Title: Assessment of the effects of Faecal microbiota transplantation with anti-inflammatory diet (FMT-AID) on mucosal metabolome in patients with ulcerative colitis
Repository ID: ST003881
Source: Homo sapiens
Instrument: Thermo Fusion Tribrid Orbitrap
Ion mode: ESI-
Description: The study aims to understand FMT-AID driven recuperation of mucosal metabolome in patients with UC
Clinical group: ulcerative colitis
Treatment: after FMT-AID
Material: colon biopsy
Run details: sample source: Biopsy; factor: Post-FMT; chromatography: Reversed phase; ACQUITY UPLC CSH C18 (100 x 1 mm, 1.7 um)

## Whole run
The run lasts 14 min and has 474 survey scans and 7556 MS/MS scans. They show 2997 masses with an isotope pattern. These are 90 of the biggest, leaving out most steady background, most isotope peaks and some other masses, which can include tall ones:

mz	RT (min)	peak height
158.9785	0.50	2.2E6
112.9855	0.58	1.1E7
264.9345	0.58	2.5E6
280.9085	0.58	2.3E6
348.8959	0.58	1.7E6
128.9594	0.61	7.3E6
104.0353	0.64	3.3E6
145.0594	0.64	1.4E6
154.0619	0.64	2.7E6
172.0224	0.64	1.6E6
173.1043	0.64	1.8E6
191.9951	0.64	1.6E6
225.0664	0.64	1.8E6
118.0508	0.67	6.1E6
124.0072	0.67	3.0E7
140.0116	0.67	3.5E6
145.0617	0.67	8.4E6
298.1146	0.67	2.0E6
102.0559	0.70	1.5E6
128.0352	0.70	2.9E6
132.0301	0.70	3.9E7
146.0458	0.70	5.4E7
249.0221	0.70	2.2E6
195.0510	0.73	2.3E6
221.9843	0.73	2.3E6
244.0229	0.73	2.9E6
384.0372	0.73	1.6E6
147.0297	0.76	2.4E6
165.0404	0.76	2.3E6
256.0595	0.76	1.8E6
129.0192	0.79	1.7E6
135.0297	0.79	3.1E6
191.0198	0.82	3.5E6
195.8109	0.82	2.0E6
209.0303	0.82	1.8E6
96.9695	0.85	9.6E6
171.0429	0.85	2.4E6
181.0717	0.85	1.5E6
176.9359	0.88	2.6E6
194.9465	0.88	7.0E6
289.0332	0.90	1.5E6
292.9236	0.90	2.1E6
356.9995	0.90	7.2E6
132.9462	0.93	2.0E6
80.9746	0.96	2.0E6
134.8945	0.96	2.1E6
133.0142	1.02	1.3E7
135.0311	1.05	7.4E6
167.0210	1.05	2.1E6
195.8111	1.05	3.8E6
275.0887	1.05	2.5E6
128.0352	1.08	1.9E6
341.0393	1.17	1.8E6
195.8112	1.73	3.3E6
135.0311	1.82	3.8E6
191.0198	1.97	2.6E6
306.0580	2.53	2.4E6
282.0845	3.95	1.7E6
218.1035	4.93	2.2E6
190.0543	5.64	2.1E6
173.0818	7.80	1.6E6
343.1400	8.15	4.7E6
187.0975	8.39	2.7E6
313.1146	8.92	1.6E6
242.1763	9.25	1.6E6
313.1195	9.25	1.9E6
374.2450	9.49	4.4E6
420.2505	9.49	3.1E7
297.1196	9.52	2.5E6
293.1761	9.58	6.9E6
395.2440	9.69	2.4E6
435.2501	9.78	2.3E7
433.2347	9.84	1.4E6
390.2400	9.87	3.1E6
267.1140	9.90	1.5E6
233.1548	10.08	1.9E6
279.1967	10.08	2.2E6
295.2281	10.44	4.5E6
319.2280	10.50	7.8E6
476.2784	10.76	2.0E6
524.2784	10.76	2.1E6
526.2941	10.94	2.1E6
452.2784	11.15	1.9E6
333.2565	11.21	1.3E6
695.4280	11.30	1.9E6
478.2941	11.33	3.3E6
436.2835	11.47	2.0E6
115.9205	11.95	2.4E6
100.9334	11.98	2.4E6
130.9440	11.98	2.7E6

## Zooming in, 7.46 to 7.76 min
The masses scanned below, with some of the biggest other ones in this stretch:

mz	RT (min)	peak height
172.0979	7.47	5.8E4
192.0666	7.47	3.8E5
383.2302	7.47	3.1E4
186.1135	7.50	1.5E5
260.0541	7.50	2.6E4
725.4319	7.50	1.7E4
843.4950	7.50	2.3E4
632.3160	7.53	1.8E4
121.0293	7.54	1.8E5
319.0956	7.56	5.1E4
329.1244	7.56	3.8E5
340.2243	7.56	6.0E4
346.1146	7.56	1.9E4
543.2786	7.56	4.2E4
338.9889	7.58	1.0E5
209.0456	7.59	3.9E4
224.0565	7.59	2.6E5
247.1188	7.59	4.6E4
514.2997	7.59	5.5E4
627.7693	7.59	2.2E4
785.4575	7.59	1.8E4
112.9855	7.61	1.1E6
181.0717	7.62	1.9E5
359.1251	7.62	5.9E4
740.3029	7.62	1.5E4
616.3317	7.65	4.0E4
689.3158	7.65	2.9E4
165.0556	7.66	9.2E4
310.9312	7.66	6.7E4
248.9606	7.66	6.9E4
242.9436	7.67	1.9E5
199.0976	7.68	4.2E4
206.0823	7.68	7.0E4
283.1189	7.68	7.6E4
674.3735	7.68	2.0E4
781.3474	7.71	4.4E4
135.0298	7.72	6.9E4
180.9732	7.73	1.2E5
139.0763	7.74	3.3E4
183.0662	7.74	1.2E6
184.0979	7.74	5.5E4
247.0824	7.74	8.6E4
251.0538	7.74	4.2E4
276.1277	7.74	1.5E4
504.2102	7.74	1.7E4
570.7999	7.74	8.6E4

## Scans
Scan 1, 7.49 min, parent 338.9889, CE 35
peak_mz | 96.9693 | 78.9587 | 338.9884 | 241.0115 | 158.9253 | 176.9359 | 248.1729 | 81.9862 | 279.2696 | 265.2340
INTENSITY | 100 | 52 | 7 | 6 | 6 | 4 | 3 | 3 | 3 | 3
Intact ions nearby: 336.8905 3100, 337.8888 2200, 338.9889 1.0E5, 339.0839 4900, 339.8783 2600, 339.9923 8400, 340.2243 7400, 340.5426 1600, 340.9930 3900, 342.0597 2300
Likely formula C6H14O12P2 ([M-H]-, ion C6H13O12P2-). Class: Organooxygen compounds.
Peaks: 78.9587: O3P-; 96.9693: H2O4P-; 241.0115: C6H10O8P- (loss of H3PO4); 338.9884: C6H13O12P2- (precursor)

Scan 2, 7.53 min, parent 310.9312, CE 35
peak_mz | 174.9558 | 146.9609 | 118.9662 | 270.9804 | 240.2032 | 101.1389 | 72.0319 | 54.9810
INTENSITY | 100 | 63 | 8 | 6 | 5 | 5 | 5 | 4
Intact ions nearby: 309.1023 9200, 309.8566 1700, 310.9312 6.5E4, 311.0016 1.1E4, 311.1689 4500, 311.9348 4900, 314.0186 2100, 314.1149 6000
Likely inorganic or metal-containing ion.

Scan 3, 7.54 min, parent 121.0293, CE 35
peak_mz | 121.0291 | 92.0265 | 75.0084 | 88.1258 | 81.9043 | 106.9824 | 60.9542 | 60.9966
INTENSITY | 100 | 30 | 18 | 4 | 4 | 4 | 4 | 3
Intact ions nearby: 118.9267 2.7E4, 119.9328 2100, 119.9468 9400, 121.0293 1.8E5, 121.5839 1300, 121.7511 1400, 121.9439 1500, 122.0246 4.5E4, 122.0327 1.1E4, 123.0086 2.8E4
Ion formula C7H5O2-; adduct and structure open. A better scan would help confirm this.

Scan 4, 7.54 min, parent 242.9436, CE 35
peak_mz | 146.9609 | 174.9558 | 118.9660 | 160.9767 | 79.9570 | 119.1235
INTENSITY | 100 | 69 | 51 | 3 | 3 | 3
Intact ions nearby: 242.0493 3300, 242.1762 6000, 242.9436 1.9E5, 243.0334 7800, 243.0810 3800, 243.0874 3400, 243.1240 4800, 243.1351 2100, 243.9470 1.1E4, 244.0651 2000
Likely inorganic or metal-containing ion. A better scan would help confirm this.

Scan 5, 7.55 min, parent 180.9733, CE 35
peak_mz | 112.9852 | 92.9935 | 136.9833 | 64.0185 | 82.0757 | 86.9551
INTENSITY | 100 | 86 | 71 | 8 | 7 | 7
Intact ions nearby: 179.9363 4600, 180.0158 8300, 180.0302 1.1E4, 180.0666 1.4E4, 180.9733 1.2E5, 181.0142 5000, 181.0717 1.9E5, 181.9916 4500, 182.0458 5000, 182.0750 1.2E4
Likely inorganic or metal-containing ion. The spectrum may be mixed.

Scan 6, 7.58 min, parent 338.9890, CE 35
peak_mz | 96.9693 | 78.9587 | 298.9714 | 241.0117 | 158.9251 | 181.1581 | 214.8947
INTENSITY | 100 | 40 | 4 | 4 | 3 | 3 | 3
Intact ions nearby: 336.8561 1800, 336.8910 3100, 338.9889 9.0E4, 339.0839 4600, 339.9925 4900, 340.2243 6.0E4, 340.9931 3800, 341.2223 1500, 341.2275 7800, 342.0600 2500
Likely formula C6H14O12P2 ([M-H]-, ion C6H13O12P2-).
Peaks: 78.9587: O3P-; 96.9693: H2O4P-

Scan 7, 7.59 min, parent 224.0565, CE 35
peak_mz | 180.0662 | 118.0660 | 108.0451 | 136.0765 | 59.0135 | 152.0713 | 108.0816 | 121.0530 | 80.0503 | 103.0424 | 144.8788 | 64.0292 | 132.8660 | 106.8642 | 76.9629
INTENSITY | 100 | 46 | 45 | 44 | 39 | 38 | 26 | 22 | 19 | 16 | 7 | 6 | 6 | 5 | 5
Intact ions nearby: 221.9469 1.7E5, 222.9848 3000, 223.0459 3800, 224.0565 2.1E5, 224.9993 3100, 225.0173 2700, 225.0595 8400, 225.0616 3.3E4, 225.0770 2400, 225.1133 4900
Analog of 3-[5-acetyl-4-(carboxymethyl)-1H-pyrrol-3-yl]propanoic acid (CC(=O)c1[nH]cc(CCC(=O)O)c1CC(=O)O); mass difference -14.0157, -CH2. Ion C10H10NO5-, neutral C10H11NO5. Likely change: one CH2 fewer (demethylated form or lower homolog). The formula is firmer than the structure.
Peaks: 59.0135: C2H3O2-; 80.0503: C5H6N-; 108.0451: C6H6NO-; 108.0816: C7H10N-; 118.0660: C8H8N-; 121.0530: C7H7NO-•; 136.0765: C8H10NO- (loss of C2O4); 152.0713: C8H10NO2- (loss of C2O3); 180.0662: C9H10NO3- (loss of CO2)

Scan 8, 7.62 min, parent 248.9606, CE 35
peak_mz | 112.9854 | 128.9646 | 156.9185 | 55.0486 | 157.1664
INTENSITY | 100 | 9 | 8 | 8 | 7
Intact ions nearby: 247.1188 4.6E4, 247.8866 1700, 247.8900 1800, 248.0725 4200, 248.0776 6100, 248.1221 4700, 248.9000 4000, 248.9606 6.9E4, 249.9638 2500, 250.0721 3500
Likely inorganic or metal-containing ion.

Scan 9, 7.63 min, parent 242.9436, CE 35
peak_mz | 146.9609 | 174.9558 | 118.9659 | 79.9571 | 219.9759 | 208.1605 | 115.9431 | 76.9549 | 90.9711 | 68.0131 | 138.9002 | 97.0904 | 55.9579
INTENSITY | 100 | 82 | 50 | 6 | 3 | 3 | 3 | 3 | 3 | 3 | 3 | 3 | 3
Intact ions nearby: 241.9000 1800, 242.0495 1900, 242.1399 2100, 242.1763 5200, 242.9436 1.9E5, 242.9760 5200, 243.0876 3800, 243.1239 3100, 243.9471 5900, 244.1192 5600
Likely inorganic or metal-containing ion.

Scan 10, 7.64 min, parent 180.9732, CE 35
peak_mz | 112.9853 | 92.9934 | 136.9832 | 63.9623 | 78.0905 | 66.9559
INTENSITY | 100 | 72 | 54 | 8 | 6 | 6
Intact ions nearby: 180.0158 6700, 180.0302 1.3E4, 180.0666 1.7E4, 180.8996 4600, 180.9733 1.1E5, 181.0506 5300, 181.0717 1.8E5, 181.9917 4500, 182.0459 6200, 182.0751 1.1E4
Tentatively Trifluoroacetic acid, O=C(O)C(F)(F)F (C2HF3O2, [M-H+HCOONa]-). This ion alone may not settle the call. The spectrum may be mixed.
Peaks: 112.9853: C2F3O2- (loss of CHNaO2); 136.9832: C2HF3NaO2- (loss of CO2)

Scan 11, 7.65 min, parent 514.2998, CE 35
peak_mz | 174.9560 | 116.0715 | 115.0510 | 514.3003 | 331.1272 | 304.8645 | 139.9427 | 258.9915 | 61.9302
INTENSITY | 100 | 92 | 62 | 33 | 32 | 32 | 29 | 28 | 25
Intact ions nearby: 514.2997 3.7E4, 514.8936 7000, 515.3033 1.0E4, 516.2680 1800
Unassigned.

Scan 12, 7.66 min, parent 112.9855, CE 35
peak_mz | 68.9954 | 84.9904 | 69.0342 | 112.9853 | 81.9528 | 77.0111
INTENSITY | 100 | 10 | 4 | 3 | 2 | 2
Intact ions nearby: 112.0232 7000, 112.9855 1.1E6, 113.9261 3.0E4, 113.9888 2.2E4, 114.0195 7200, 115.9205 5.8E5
Likely Trifluoroacetic acid, O=C(O)C(F)(F)F (C2HF3O2, [M-H]-).
Ranked candidates for C2HF3O2 [M-H]-: Trifluoroacetic acid, O=C(O)C(F)(F)F (0.81); not listed (0.19)
Peaks: 68.9954: CF3- (loss of CO2); 84.9904: CF3O- (loss of CO); 112.9853: C2F3O2- (precursor)

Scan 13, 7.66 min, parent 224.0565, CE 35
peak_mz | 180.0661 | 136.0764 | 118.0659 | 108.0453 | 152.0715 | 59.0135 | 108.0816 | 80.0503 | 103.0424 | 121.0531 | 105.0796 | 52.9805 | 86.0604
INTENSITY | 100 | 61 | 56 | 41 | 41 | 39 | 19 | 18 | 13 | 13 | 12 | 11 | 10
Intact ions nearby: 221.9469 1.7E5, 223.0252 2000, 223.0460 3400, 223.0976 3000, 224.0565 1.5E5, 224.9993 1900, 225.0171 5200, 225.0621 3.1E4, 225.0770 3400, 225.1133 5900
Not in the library, but it fragments like 3-[5-acetyl-4-(carboxymethyl)-1H-pyrrol-3-yl]propanoic acid (CC(=O)c1[nH]cc(CCC(=O)O)c1CC(=O)O) offset by -14.0157 = -CH2. That gives C10H11NO5 ([M-H]-). Likely change: one CH2 fewer (demethylated form or lower homolog). The scaffold is a hypothesis.
Peaks: 59.0135: C2H3O2-; 80.0503: C5H6N-; 108.0453: C6H6NO-; 108.0816: C7H10N-; 118.0659: C8H8N-; 121.0531: C7H7NO-•; 136.0764: C8H10NO- (loss of C2O4); 152.0715: C8H10NO2- (loss of C2O3); 180.0661: C9H10NO3- (loss of CO2)

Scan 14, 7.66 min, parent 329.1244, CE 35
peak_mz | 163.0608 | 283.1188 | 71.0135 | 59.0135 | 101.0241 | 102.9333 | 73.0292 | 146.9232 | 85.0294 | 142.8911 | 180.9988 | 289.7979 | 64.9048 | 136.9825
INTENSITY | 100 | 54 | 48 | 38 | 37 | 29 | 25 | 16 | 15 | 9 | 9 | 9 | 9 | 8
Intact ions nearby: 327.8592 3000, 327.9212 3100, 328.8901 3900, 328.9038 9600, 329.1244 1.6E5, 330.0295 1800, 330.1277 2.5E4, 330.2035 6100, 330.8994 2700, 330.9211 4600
Ion formula C15H21O8-; adduct and structure open.
Peaks: 59.0135: C2H3O2-; 71.0135: C3H3O2-; 73.0292: C3H5O2-; 85.0294: C4H5O2-; 101.0241: C4H5O3-; 163.0608: C6H11O5-; 180.9988: C4H5O8-; 283.1188: C14H19O6- (loss of CH2O2)

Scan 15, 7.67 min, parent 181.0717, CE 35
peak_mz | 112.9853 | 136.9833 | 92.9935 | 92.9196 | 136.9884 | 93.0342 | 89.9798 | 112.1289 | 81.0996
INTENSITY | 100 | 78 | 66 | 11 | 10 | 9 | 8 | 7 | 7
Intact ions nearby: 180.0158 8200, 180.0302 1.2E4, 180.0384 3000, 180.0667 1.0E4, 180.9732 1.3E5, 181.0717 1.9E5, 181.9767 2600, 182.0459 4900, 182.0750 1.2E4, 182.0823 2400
Ion formula probably C6H13O6-. Some main peaks are unassigned, so the spectrum may be mixed.

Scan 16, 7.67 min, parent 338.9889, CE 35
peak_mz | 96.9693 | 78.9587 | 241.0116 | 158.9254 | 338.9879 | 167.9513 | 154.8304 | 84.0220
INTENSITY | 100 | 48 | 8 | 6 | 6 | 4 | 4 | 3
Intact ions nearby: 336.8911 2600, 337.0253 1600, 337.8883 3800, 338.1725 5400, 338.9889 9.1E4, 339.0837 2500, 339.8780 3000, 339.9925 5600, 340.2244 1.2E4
Likely formula C6H14O12P2 ([M-H]-, ion C6H13O12P2-).
Peaks: 78.9587: O3P-; 96.9693: H2O4P-; 241.0116: C6H10O8P- (loss of H3PO4); 338.9879: C6H13O12P2- (precursor)

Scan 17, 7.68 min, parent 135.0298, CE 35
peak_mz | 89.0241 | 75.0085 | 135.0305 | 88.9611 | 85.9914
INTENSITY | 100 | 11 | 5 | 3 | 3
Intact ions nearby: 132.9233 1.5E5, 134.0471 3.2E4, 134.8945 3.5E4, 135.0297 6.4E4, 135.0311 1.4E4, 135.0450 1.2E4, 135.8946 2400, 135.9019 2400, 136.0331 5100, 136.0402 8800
Ion formula C4H7O5-; adduct and structure open.
Peaks: 75.0085: C2H3O3- (loss of C2H4O2); 89.0241: C3H5O3- (loss of CH2O2); 135.0305: C4H7O5- (precursor)

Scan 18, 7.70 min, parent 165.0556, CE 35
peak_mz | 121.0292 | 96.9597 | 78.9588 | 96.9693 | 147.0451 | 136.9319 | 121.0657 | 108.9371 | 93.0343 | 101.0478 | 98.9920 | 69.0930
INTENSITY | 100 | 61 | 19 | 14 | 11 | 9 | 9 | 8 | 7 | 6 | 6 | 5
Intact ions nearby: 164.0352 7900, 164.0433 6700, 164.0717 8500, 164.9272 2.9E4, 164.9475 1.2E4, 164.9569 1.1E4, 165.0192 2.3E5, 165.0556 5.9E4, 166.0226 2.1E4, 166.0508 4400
Ion formula C9H9O3-; adduct and structure open.
Peaks: 93.0343: C6H5O- (loss of C3H4O2); 121.0292: C7H5O2- (loss of C2H4O); 121.0657: C8H9O- (loss of CO2); 147.0451: C9H7O2- (loss of H2O)

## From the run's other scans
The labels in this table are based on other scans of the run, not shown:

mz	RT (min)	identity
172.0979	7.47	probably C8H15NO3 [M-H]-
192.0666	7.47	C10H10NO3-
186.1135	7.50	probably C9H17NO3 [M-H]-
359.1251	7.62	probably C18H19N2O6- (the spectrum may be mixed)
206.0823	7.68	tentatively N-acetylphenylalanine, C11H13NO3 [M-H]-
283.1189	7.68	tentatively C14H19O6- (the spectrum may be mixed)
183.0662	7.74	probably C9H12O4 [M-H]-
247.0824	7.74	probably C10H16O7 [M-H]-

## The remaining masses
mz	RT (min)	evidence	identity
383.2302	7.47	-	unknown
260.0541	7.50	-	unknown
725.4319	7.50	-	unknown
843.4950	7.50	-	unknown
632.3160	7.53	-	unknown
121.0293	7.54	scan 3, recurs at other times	probably C7H5O2- (perhaps background, or a peak's tail)
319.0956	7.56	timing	probably [M+Cl]- of the molecule that gives 329.1244 (C14H20O6)
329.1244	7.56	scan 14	C15H21O8-, which with 319.0956 and 346.1146 fits [M+HCOO]- of C14H20O6
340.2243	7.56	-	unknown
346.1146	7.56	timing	probably [M+NO3]- of the molecule that gives 329.1244 (C14H20O6)
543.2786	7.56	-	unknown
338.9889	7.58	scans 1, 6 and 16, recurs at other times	probably C6H14O12P2 [M-H]- (perhaps background, or a peak's tail)
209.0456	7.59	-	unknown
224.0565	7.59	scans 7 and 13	probably C10H11NO5 [M-H]-
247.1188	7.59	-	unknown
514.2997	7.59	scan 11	unknown
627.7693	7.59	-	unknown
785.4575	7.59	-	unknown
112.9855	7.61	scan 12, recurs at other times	likely Trifluoroacetic acid, C2HF3O2 [M-H]-, usually a lab contaminant (perhaps background, or a peak's tail)
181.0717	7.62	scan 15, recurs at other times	tentatively C6H13O6- (the spectrum may be mixed) (perhaps background, or a peak's tail)
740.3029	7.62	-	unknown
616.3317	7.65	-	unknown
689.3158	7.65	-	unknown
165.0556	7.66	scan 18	C9H9O3-
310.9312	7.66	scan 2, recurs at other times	probably an inorganic or metal-containing ion (perhaps background, or a peak's tail)
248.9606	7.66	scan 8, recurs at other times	probably an inorganic or metal-containing ion (perhaps background, or a peak's tail)
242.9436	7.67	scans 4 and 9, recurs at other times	probably an inorganic or metal-containing ion (perhaps background, or a peak's tail)
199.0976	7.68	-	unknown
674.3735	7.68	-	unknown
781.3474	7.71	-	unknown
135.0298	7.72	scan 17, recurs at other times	C4H7O5- (perhaps background, or a peak's tail)
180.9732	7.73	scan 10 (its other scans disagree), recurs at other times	tentatively Trifluoroacetic acid, C2HF3O2 [M-H+HCOONa]- (the spectrum may be mixed), usually a lab contaminant (perhaps background, or a peak's tail)
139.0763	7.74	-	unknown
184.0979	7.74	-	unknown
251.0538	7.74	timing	probably [M-H+HCOONa]- of the molecule that gives 183.0662 (C9H12O4)
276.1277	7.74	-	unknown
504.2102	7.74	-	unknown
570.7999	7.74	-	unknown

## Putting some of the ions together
- At 7.56 min, 3 masses probably come from one molecule, C14H20O6: 329.1244 [M+HCOO]-, 319.0956 [M+Cl]- and 346.1146 [M+NO3]-.
- At 7.74 min, 2 masses probably come from one molecule, C9H12O4: 183.0662 [M-H]- and 251.0538 [M-H+HCOONa]-.